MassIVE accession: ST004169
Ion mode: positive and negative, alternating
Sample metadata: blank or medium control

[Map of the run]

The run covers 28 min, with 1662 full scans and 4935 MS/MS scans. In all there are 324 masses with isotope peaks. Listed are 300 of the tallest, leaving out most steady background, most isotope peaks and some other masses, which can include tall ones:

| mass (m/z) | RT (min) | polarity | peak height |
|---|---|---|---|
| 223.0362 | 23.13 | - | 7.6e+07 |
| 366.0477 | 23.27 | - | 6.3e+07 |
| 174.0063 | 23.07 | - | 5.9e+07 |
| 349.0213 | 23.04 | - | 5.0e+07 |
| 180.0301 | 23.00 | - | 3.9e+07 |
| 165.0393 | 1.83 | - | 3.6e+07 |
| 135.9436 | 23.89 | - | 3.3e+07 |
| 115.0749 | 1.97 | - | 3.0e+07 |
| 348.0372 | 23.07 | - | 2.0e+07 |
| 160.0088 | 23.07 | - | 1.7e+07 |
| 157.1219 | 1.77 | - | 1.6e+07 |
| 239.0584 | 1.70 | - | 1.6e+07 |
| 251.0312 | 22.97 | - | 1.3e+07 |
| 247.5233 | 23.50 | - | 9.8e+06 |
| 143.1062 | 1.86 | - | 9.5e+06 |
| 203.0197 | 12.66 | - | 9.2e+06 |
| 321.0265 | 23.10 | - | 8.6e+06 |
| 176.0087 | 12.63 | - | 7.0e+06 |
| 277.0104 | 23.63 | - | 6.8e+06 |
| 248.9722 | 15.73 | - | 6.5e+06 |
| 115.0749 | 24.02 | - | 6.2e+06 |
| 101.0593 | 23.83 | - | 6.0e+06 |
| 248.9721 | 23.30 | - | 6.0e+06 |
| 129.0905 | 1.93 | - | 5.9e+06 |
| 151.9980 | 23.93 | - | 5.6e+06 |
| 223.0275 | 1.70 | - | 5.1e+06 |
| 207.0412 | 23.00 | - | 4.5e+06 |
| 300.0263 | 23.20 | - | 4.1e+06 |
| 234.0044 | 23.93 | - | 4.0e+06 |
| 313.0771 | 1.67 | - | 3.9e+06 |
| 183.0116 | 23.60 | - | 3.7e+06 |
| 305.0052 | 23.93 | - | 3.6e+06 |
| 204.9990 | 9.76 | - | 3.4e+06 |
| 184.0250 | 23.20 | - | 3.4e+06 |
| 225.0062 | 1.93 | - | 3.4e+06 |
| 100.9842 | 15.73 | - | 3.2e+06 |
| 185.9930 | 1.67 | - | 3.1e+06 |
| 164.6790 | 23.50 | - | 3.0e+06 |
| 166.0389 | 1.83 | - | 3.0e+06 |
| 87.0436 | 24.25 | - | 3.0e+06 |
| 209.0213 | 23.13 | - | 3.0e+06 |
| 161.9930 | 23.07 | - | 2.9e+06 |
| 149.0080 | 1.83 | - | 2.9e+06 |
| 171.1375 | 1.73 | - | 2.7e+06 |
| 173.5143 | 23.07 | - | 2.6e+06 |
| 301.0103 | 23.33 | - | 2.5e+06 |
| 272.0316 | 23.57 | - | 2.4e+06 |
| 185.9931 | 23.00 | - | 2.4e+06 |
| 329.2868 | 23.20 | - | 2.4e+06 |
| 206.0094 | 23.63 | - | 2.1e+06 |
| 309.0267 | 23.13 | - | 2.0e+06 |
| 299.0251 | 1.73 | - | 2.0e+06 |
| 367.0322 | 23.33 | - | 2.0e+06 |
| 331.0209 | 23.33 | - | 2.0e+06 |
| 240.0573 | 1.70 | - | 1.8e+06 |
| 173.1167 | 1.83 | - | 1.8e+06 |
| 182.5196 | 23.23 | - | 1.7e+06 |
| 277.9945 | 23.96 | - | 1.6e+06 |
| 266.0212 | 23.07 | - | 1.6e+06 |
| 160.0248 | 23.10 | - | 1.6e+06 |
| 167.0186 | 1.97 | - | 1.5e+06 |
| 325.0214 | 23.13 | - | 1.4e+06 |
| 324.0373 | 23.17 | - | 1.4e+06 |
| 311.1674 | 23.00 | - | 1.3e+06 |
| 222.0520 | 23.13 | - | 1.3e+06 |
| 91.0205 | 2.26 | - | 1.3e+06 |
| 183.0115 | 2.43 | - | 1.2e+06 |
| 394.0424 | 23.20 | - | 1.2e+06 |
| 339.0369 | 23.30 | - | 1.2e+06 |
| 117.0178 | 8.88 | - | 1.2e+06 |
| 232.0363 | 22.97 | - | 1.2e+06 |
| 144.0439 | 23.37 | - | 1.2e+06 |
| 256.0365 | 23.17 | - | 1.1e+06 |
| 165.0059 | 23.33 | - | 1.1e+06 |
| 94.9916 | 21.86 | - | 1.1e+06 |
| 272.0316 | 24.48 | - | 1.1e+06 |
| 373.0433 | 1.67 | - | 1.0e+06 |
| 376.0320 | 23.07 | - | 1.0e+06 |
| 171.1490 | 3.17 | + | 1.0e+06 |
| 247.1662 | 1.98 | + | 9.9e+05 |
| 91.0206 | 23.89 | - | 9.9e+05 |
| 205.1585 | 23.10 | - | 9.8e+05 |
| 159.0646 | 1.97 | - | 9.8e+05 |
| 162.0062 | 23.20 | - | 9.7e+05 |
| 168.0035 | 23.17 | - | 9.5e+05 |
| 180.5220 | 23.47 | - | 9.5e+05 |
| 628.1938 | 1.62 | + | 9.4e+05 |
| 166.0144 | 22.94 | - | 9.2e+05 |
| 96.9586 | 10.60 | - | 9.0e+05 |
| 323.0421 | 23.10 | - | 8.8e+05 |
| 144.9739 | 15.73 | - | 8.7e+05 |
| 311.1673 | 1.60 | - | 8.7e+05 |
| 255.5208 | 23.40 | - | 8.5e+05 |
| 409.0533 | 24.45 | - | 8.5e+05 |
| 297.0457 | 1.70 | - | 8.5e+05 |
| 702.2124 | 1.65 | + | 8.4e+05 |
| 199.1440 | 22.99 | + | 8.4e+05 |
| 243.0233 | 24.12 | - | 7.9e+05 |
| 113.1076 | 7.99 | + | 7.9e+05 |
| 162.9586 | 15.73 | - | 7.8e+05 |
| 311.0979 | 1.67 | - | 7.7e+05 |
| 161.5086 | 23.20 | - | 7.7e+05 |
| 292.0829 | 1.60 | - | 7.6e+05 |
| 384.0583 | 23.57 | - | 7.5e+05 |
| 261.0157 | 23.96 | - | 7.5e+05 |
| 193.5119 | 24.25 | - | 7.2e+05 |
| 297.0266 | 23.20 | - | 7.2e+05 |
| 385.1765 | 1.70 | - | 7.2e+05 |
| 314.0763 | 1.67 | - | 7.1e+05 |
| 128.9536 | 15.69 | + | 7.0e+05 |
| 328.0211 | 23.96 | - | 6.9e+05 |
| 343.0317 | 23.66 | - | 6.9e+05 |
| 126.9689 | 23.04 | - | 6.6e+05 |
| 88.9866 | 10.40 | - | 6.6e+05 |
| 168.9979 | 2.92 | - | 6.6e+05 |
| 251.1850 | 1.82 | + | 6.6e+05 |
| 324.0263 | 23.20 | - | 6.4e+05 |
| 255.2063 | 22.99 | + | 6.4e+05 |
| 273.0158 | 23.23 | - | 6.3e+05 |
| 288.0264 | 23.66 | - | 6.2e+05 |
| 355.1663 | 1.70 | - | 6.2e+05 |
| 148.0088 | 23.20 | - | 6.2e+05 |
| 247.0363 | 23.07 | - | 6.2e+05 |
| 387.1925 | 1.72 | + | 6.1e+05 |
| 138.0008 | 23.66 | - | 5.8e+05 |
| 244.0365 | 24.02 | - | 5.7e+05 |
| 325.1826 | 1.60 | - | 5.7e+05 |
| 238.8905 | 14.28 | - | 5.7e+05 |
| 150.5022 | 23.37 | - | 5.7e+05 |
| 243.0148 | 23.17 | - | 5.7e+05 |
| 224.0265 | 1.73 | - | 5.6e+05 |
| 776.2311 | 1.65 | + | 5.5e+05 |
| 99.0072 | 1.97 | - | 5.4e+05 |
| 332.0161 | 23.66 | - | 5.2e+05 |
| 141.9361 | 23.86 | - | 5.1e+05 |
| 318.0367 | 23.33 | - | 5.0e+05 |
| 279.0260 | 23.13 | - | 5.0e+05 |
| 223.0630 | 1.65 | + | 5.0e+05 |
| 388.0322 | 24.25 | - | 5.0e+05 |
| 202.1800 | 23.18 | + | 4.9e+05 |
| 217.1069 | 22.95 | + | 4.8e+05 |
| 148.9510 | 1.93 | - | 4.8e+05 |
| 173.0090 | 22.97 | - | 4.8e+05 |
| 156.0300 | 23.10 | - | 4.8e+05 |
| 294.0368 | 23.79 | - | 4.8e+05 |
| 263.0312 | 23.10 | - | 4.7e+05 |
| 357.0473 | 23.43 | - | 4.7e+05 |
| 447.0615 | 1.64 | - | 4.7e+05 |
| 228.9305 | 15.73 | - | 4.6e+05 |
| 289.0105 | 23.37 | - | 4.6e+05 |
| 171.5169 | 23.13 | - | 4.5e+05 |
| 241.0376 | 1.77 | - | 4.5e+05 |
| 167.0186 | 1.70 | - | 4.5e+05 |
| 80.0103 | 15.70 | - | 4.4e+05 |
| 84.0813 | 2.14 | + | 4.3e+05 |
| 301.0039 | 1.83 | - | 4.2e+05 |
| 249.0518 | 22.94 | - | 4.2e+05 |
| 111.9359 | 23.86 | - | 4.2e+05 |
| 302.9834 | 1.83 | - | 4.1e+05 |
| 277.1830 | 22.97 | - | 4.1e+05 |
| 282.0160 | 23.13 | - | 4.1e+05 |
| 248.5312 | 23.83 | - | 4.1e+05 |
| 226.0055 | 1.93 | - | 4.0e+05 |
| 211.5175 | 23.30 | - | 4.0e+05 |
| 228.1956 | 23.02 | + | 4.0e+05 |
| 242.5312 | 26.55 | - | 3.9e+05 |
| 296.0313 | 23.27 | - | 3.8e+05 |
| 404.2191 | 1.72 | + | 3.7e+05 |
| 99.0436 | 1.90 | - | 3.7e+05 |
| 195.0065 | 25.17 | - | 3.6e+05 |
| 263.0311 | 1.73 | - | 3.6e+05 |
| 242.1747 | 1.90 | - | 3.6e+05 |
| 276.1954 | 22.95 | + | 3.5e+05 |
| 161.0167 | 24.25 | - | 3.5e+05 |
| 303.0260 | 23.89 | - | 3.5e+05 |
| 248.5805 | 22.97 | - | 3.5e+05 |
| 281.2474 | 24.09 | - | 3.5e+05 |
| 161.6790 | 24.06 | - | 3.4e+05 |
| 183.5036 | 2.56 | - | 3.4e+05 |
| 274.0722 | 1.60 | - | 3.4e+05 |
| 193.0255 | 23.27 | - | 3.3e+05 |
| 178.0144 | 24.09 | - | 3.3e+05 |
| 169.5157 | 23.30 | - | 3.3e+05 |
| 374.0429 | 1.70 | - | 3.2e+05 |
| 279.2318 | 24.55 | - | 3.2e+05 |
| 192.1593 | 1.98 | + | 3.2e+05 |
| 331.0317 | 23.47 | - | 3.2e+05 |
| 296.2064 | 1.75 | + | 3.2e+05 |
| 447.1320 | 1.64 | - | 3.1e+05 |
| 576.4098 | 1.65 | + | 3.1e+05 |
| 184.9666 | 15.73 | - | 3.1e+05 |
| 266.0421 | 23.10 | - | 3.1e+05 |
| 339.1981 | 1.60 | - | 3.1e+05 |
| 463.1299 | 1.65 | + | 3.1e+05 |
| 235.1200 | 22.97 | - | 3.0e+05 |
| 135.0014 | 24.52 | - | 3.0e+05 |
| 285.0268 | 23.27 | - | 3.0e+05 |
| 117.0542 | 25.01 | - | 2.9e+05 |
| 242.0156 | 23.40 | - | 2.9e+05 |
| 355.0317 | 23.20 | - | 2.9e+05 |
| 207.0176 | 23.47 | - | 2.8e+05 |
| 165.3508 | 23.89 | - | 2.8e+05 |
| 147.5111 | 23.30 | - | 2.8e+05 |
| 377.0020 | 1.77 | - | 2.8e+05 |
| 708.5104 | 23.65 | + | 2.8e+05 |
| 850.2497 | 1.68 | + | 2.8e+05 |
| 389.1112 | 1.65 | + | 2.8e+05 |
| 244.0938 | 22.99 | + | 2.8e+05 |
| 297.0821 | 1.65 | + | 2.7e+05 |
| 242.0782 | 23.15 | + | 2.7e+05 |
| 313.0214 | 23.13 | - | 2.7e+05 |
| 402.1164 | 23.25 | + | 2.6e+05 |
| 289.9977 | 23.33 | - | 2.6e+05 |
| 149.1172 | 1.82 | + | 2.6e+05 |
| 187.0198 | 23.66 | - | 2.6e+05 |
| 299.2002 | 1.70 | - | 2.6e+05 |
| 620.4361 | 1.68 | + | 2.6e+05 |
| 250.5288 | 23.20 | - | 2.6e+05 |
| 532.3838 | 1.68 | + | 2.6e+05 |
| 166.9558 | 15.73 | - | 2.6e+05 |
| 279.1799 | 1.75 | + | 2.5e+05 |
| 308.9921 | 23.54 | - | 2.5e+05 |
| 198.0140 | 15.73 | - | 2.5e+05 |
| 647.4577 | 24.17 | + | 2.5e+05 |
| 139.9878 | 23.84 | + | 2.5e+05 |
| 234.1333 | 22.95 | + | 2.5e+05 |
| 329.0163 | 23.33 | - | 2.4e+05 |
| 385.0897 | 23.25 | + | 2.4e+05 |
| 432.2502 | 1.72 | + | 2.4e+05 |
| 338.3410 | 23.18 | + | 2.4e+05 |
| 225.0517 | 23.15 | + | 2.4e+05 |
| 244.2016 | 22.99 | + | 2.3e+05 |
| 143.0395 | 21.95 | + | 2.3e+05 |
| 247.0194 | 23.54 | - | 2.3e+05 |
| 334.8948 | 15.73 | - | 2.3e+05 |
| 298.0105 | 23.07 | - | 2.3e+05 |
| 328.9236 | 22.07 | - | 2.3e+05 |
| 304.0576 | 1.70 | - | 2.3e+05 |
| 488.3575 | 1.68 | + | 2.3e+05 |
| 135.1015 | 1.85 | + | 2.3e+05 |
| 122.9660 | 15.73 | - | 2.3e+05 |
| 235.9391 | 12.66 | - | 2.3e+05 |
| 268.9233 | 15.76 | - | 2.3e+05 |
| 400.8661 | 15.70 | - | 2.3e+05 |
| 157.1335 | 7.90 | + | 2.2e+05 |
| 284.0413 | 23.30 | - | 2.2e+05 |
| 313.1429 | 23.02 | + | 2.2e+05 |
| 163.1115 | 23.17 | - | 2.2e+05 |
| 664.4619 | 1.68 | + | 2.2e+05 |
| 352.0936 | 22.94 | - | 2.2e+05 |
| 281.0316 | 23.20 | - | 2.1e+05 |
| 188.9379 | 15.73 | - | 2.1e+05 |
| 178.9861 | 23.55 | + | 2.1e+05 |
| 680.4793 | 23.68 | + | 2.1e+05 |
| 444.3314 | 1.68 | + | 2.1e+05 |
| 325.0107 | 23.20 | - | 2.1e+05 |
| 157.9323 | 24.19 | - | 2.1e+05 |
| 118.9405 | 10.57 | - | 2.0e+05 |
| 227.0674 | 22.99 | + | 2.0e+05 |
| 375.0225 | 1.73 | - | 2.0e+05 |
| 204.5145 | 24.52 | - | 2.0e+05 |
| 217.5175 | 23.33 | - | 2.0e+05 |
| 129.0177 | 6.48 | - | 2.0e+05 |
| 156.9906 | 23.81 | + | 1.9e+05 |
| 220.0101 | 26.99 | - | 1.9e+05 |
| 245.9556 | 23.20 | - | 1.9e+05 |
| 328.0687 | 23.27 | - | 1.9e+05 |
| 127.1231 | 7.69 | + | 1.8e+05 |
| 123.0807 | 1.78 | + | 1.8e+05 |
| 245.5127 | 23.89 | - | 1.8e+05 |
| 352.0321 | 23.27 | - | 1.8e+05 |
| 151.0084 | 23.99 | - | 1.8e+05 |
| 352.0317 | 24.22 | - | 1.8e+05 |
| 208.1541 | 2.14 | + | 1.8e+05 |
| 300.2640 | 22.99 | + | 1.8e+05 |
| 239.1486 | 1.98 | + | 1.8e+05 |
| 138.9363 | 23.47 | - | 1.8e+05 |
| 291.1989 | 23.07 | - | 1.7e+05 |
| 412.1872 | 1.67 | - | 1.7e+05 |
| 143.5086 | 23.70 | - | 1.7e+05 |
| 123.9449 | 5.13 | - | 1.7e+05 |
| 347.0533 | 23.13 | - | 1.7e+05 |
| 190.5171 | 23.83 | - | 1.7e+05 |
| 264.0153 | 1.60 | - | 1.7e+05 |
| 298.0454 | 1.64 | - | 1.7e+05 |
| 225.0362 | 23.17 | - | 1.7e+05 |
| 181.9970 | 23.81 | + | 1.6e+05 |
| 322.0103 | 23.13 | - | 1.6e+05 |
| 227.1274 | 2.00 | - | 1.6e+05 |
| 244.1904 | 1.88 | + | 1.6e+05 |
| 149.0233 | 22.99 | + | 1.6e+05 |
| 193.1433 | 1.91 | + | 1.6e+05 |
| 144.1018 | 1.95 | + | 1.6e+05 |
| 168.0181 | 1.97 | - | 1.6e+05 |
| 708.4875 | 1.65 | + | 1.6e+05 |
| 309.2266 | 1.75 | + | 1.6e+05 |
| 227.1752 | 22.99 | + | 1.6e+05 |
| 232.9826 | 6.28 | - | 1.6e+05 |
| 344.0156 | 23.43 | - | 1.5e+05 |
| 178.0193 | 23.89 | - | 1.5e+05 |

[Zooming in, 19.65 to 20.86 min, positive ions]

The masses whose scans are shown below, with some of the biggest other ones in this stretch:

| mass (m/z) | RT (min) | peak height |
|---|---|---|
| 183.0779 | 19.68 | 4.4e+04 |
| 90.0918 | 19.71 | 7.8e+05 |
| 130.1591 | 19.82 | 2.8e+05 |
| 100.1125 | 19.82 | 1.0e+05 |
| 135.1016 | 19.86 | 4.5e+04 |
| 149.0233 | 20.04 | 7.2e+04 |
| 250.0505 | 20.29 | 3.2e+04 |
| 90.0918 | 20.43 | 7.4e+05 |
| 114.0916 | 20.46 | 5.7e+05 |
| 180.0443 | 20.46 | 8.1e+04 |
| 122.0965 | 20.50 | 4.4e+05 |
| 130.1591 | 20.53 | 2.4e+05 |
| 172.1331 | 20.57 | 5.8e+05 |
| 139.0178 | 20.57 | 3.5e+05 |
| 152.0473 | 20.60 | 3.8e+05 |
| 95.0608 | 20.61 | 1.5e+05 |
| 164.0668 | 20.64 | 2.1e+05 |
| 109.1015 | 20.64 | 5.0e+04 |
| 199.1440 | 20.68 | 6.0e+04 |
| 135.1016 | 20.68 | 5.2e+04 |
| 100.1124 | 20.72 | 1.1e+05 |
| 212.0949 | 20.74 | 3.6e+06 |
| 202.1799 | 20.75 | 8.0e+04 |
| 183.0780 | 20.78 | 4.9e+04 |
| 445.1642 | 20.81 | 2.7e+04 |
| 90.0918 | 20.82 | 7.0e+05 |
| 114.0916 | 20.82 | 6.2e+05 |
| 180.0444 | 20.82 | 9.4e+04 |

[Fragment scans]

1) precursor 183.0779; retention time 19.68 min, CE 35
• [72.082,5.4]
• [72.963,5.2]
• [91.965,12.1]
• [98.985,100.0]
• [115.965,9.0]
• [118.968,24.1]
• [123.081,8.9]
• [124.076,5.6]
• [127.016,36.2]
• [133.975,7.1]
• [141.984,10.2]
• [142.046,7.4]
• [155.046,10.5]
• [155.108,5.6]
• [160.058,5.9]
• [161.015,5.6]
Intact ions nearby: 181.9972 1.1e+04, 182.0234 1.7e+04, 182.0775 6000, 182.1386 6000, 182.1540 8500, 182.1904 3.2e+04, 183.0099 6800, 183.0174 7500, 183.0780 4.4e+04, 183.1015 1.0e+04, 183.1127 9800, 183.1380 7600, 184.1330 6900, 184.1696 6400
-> Neutral losses: C2H4 to 155.046, C4H8 to 127.016. Assigned ions: 155.046 C4H12O4P+, 127.016 C2H8O4P+, 98.985 H4O4P+. [M+H]+ of C6H15O4P; a weak lead is Triethyl phosphate, CCOP(=O)(OCC)OCC or something close to it. Estimated probability 0.64. Likely class: Organic phosphoric acids and derivatives.
Chance of each structure for C6H15O4P [M+H]+: 37% Triethyl phosphate, CCOP(=O)(OCC)OCC; 63% other

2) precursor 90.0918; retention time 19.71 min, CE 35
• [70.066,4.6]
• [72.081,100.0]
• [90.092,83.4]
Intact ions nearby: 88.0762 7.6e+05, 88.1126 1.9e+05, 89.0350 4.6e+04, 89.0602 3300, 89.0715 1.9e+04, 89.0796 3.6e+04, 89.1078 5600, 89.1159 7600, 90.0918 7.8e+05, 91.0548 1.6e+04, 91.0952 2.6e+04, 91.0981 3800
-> Neutral losses: H2O to 72.081. [M+H]+ of C4H11NO; a weak lead is Dimethylethanolamine, CN(C)CCO or something close to it. Estimated probability 0.52. Likely class: Organonitrogen compounds.
Chance of each structure for C4H11NO [M+H]+: 23% Dimethylethanolamine, CN(C)CCO; 77% other

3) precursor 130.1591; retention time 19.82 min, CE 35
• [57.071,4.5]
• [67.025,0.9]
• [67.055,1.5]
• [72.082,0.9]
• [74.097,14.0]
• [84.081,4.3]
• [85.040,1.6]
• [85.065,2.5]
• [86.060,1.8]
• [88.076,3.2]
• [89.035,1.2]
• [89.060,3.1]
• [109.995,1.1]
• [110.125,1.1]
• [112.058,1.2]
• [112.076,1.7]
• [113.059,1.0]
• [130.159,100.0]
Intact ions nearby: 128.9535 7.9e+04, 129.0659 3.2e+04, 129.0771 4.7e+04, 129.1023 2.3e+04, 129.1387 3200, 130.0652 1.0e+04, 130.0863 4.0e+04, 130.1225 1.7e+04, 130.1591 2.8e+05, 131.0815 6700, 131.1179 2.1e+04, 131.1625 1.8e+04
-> Neutral losses: C4H8 to 74.097. The ion is C8H20N+.

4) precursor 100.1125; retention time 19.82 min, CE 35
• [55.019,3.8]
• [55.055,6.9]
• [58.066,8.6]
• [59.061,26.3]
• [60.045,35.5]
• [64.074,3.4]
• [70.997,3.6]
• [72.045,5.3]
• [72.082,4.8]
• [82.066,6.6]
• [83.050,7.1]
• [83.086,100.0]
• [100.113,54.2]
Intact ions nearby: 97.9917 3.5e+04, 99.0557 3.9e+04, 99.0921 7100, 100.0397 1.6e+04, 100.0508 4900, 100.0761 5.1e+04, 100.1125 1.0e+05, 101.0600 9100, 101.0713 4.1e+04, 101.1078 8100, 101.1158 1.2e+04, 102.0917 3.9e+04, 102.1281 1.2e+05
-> Peaks explained: 83.086 C6H11+, 72.082 C4H10N+, 58.066 C3H8N+, 55.055 C4H7+. The ion is C6H14N+. Estimated probability 1.00. Likely class: Organonitrogen compounds.

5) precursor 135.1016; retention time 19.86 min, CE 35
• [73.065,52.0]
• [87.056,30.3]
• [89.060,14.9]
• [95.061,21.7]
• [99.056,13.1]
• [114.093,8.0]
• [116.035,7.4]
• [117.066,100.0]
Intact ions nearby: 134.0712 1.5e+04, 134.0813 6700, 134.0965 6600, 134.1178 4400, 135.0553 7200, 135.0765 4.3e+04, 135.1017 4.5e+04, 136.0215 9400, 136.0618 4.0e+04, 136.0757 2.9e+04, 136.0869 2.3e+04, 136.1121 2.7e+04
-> Fragments: 89.060 C4H9O2+, 73.065 C4H9O+. The ion is C6H15O3+. Some main peaks are unassigned, so the spectrum may be mixed. The spectrum may be mixed.

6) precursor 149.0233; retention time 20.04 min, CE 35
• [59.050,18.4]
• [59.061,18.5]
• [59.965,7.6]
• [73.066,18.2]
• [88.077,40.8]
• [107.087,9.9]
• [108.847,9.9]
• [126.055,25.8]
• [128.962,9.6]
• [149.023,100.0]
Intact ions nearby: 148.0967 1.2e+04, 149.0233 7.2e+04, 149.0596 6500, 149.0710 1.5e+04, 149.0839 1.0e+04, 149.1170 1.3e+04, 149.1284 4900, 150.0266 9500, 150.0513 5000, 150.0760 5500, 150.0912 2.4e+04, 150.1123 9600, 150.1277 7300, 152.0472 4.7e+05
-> Tentative composition C8H5O3+. May be an in-source fragment.

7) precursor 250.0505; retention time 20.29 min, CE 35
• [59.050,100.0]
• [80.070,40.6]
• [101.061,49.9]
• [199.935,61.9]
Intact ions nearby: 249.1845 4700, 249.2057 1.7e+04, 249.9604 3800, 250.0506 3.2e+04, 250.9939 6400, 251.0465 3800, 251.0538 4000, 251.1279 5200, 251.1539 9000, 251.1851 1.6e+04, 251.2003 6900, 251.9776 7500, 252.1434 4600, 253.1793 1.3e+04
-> The ion is C7H17KNO4S+. Another ion of the same compound would help confirm this. Estimated probability 0.93.

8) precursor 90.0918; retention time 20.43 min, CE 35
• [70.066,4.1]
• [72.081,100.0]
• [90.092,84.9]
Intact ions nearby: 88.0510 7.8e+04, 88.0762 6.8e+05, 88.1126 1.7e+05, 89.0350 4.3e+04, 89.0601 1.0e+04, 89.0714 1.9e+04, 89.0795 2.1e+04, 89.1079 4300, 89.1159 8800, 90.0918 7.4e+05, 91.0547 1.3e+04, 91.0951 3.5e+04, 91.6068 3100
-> Neutral losses: H2O to 72.081. [M+H]+ of C4H11NO; a weak lead is Dimethylethanolamine, CN(C)CCO or something close to it. Estimated probability 0.52. Likely class: Organonitrogen compounds.
Chance of each structure for C4H11NO [M+H]+: 23% Dimethylethanolamine, CN(C)CCO; 77% other

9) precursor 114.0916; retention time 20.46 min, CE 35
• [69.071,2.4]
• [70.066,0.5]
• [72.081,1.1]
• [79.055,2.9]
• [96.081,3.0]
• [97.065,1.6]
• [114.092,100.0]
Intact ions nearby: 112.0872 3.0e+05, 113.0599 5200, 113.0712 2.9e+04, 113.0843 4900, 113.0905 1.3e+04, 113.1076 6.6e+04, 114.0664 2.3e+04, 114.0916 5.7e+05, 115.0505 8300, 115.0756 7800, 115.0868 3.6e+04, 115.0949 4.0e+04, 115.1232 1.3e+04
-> Neutral losses: NH3 to 97.065, H2O to 96.081, H2O + NH3 to 79.055, CH3NO to 69.071. Fragments: 96.081 C6H10N+, 79.055 C6H7+, 69.071 C5H9+. [M+H]+ of C6H11NO, probably Caprolactam, OC1=NCCCCC1. Estimated probability 0.71.
Chance of each structure for C6H11NO [M+H]+: 71% Caprolactam, OC1=NCCCCC1; 29% other

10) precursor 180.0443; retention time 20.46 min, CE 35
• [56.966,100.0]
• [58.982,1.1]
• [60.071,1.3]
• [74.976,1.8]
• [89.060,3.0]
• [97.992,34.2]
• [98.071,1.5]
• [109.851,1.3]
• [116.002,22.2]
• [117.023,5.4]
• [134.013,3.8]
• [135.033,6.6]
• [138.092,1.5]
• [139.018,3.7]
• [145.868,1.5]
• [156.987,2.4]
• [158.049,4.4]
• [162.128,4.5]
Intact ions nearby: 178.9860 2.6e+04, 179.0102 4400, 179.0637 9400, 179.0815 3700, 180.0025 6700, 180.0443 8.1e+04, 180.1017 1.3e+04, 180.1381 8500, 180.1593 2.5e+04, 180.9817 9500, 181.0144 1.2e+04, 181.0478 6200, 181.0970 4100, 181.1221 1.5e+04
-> Likely calcium adduct ion: CaC6H10N3O+. Estimated probability 0.90.

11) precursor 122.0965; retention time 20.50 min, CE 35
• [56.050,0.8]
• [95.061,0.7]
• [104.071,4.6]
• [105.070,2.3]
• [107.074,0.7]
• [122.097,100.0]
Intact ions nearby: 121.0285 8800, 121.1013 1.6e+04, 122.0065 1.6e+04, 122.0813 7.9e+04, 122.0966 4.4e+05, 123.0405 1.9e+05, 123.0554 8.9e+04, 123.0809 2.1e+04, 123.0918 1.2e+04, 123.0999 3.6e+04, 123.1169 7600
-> Neutral losses: NH3 to 105.070. Assigned product ions: 105.070 C8H9+, 56.050 C3H6N+. Tentative composition C8H12N+.

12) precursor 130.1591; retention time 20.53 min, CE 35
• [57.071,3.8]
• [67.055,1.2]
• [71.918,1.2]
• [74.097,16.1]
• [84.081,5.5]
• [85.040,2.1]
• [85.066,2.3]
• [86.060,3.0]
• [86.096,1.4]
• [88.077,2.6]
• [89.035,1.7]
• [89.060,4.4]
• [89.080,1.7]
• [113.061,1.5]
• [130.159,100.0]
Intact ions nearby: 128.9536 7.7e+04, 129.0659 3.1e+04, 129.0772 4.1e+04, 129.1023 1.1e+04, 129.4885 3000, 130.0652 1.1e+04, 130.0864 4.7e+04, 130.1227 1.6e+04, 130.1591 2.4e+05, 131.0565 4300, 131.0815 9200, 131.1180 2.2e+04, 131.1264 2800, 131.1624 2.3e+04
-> Neutral losses: C4H8 to 74.097. Assigned ions: 86.096 C5H12N+, 74.097 C4H12N+, 57.071 C4H9+. The ion is C8H20N+.

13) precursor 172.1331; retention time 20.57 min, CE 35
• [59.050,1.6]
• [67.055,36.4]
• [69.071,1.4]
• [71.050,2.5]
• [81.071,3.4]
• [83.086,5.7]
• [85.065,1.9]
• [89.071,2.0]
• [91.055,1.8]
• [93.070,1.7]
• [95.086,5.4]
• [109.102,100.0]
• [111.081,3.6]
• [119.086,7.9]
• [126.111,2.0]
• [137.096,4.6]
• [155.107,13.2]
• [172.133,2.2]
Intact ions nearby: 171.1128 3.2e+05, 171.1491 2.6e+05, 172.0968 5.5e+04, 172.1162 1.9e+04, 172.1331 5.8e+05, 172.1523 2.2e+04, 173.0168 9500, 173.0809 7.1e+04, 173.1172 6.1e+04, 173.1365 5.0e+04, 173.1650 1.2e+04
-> Peaks explained: 155.107 C9H15O2+, 109.102 C8H13+, 67.055 C5H7+. The ion is C9H18NO2+. Estimated probability 1.00.

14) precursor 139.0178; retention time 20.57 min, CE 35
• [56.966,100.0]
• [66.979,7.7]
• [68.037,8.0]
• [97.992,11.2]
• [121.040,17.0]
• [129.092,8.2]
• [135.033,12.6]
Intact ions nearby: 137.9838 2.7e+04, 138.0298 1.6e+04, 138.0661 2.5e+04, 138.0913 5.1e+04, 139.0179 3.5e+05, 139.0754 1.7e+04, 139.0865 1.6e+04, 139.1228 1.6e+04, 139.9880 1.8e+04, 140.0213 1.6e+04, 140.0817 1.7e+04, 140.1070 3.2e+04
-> Likely calcium adduct ion: CaC4H7N2O+. A better scan would help confirm this. Estimated probability 0.90.

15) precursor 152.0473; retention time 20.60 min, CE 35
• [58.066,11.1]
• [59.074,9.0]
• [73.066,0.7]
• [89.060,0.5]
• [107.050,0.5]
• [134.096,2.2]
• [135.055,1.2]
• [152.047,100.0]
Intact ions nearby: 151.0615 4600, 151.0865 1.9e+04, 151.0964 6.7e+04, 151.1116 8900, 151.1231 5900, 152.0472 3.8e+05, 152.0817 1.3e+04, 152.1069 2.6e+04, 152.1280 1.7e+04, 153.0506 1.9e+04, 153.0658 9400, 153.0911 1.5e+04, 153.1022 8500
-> Tentatively Caprolactam, OC1=NCCCCC1 (C6H11NO, [M+K]+). Another ion of the same compound would help confirm this. Estimated probability 0.66.

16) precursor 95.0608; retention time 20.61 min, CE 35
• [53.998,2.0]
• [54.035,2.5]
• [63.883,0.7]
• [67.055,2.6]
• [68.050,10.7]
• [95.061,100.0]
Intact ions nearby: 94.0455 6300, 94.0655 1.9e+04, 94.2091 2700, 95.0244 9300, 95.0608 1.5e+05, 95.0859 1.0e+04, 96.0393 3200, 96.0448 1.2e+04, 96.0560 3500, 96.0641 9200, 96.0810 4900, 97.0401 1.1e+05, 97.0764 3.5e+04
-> Assigned product ions: 68.050 C4H6N+, 54.035 C3H4N+. Ion C5H7N2+, likely [M+H]+ of C5H6N2; structure open. Estimated probability 0.90.
Chance of each structure for C5H6N2 [M+H]+: 15% Glutaronitrile, N#CCCCC#N; 7% 2-methylpyrazine, Cc1cnccn1; 78% other

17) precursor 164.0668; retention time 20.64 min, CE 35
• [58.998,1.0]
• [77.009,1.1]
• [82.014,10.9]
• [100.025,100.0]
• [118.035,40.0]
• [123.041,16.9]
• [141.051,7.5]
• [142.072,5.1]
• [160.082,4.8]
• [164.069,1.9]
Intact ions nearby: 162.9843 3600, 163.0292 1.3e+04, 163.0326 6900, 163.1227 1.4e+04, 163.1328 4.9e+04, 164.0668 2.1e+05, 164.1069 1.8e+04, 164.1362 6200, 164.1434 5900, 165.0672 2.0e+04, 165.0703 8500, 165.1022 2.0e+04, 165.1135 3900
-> Likely magnesium adduct ion: MgC6H10N3O+. Estimated probability 0.56.

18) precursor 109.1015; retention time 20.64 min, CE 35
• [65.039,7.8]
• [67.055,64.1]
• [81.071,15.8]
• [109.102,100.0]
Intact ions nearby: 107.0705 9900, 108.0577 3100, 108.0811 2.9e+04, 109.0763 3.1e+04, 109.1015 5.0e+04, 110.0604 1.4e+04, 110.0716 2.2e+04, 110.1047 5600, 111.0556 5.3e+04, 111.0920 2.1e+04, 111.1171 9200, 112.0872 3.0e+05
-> Fragments: 81.071 C6H9+, 67.055 C5H7+, 65.039 C5H5+. The ion is C8H13+. Estimated probability 0.99.

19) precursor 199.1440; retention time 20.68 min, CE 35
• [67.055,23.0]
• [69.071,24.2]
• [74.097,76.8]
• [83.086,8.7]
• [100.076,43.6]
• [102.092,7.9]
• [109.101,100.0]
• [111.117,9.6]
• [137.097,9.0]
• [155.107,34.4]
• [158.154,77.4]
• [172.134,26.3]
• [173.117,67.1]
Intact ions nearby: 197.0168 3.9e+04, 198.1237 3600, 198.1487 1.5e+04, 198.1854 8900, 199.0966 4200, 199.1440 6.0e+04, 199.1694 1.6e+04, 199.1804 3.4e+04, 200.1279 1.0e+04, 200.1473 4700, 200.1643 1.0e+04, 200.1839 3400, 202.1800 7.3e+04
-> Fragment formulas: 155.107 C9H15O2+, 109.101 C8H13+, 100.076 C5H10NO+, 74.097 C4H12N+. The ion is C10H19N2O2+. Estimated probability 0.96.

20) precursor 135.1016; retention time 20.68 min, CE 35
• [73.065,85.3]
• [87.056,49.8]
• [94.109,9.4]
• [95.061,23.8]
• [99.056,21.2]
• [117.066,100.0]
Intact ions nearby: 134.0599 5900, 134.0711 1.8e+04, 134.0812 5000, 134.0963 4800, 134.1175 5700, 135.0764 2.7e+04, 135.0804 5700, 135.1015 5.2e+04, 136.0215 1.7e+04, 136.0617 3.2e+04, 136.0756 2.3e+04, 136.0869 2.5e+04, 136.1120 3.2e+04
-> The ion is C6H15O3+. Some main peaks are unassigned, so the spectrum may be mixed.

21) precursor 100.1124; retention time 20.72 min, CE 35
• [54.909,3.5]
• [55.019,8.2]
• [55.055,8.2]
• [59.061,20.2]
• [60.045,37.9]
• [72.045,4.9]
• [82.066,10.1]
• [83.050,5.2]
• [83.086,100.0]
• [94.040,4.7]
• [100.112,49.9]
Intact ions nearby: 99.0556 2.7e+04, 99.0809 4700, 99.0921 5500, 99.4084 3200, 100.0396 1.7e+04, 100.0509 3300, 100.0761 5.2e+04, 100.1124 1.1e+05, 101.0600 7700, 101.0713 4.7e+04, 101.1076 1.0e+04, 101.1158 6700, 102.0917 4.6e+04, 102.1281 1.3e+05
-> Fragments: 83.086 C6H11+, 55.055 C4H7+. The ion is C6H14N+. Estimated probability 1.00. Likely class: Organonitrogen compounds.

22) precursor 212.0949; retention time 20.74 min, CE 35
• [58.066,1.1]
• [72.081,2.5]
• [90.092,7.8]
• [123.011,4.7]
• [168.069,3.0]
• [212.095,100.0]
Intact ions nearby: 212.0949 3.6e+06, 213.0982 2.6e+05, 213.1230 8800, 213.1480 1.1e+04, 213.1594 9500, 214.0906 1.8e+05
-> Peaks explained: 123.011 C3H7O3S+, 90.092 C4H12NO+. The ion is C7H18NO4S+. Estimated probability 1.00. Likely class: Organic sulfonic acids and derivatives.

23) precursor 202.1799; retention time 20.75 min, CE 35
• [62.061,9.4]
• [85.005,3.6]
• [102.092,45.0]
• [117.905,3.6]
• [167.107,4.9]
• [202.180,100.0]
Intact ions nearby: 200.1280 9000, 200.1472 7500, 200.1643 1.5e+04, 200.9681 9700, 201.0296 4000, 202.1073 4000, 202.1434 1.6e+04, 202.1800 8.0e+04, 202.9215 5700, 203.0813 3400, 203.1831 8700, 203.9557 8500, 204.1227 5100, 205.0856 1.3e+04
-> Peaks explained: 102.092 C5H12NO+, 62.061 C2H8NO+. Likely 4-Hydroxy-1-(2-hydroxyethyl)-2,2,6,6-tetramethylpiperidine, CC1(C)CC(O)CC(C)(C)N1CCO or a close isomer (C11H23NO2, [M+H]+). Estimated probability 0.82.
Chance of each structure for C11H23NO2 [M+H]+: 28% 4-Hydroxy-1-(2-hydroxyethyl)-2,2,6,6-tetramethylpiperidine, CC1(C)CC(O)CC(C)(C)N1CCO; 72% other

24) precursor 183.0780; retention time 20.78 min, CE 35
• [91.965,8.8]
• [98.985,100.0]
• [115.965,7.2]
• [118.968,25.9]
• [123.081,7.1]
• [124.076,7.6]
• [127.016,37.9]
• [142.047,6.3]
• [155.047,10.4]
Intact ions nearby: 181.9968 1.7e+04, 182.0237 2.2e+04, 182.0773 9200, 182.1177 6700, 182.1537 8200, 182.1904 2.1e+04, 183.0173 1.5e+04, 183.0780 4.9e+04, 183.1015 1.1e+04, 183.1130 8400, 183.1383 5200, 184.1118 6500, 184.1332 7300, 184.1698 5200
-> Neutral losses: C4H8 to 127.016. [M+H]+ of C6H15O4P; a weak lead is Triethyl phosphate, CCOP(=O)(OCC)OCC or something close to it. Estimated probability 0.64. Likely class: Organic phosphoric acids and derivatives. The spectrum may be mixed.
Chance of each structure for C6H15O4P [M+H]+: 37% Triethyl phosphate, CCOP(=O)(OCC)OCC; 63% other

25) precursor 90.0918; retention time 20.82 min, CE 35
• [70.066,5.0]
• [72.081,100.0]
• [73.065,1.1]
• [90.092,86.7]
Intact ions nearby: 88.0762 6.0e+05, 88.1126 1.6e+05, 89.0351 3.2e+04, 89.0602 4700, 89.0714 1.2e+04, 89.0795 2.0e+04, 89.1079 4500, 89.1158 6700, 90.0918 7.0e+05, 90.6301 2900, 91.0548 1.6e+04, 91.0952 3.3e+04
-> Neutral losses: H2O to 72.081. [M+H]+ of C4H11NO; a weak lead is Dimethylethanolamine, CN(C)CCO or something close to it. Estimated probability 0.52. Likely class: Organonitrogen compounds.
Chance of each structure for C4H11NO [M+H]+: 45% Dimethylethanolamine, CN(C)CCO; 55% other

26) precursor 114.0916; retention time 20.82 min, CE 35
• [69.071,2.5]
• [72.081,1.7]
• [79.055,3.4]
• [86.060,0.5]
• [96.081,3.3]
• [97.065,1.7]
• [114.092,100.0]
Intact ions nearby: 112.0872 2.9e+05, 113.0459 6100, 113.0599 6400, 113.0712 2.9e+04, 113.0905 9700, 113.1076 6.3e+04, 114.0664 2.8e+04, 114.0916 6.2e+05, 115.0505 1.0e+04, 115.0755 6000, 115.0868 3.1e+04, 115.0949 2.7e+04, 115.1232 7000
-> Neutral losses: H2O to 96.081, H2O + NH3 to 79.055, C2H2O to 72.081, CH3NO to 69.071. Fragments: 97.065 C6H9O+, 96.081 C6H10N+, 86.060 C4H8NO+, 79.055 C6H7+, 72.081 C4H10N+, 69.071 C5H9+. [M+H]+ of C6H11NO, probably Caprolactam, OC1=NCCCCC1. Estimated probability 0.71.
Chance of each structure for C6H11NO [M+H]+: 71% Caprolactam, OC1=NCCCCC1; 29% other

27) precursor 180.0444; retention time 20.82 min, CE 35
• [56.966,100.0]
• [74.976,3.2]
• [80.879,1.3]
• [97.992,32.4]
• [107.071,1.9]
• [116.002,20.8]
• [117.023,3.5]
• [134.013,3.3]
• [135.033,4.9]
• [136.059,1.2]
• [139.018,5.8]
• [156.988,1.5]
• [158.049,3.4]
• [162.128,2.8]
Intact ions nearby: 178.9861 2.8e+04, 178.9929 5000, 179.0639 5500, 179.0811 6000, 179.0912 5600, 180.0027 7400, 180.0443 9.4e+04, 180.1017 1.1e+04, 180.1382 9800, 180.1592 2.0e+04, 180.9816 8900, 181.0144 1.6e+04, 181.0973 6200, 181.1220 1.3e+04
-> Likely calcium adduct ion: CaC6H10N3O+. Estimated probability 0.90.

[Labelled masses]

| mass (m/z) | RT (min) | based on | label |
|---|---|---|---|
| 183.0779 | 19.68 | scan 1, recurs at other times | tentatively Triethyl phosphate or an isomer, C6H15O4P [M+H]+, usually a lab contaminant (perhaps background, or a peak's tail) |
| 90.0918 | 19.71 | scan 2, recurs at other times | tentatively Dimethylethanolamine or an isomer, C4H11NO [M+H]+ (perhaps background, or a peak's tail) |
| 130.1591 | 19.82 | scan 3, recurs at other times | probably C8H20N+ (perhaps background, or a peak's tail) |
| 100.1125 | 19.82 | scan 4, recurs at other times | C6H14N+ (perhaps background, or a peak's tail) |
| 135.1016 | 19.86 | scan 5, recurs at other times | probably C6H15O3+ (the spectrum may be mixed) (perhaps background, or a peak's tail) |
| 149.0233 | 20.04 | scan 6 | tentatively C8H5O3+ |
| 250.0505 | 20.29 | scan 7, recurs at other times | probably C7H17KNO4S+ (perhaps background, or a peak's tail) |
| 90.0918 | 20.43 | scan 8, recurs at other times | tentatively Dimethylethanolamine or an isomer, C4H11NO [M+H]+ (perhaps background, or a peak's tail) |
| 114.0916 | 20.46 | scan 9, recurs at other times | likely Caprolactam, C6H11NO [M+H]+, usually a lab contaminant (perhaps background, or a peak's tail) |
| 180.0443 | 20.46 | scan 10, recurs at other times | probably a calcium adduct ion (perhaps background, or a peak's tail) |
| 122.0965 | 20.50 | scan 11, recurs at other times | tentatively C8H12N+ (perhaps background, or a peak's tail) |
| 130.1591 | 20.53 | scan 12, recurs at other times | probably C8H20N+ (perhaps background, or a peak's tail) |
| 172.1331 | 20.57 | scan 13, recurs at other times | C9H18NO2+ (perhaps background, or a peak's tail) |
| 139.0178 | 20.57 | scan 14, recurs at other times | probably a calcium adduct ion (perhaps background, or a peak's tail) |
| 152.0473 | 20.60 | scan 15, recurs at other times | tentatively Caprolactam, C6H11NO [M+K]+, usually a lab contaminant (perhaps background, or a peak's tail) |
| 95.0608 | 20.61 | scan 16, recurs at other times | probably C5H6N2 [M+H]+ (perhaps background, or a peak's tail) |
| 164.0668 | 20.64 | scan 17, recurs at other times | probably a magnesium adduct ion (perhaps background, or a peak's tail) |
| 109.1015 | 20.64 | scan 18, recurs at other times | C8H13+ (perhaps background, or a peak's tail) |
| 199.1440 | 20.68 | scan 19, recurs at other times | C10H19N2O2+ (perhaps background, or a peak's tail) |
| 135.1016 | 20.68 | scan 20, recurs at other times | probably C6H15O3+ (the spectrum may be mixed) (perhaps background, or a peak's tail) |
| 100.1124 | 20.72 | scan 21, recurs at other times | C6H14N+ (perhaps background, or a peak's tail) |
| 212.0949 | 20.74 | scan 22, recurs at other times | C7H18NO4S+ (perhaps background, or a peak's tail) |
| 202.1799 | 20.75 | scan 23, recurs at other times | likely 4-Hydroxy-1-(2-hydroxyethyl)-2,2,6,6-tetramethylpiperidine or an isomer, C11H23NO2 [M+H]+, usually a lab contaminant (perhaps background, or a peak's tail) |
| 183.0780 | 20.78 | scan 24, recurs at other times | tentatively Triethyl phosphate or an isomer, C6H15O4P [M+H]+ (the spectrum may be mixed), usually a lab contaminant (perhaps background, or a peak's tail) |
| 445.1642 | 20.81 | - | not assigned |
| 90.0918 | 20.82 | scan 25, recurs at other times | tentatively Dimethylethanolamine or an isomer, C4H11NO [M+H]+ (perhaps background, or a peak's tail) |
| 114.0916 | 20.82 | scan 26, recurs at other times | likely Caprolactam, C6H11NO [M+H]+, usually a lab contaminant (perhaps background, or a peak's tail) |
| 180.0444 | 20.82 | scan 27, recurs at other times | probably a calcium adduct ion (perhaps background, or a peak's tail) |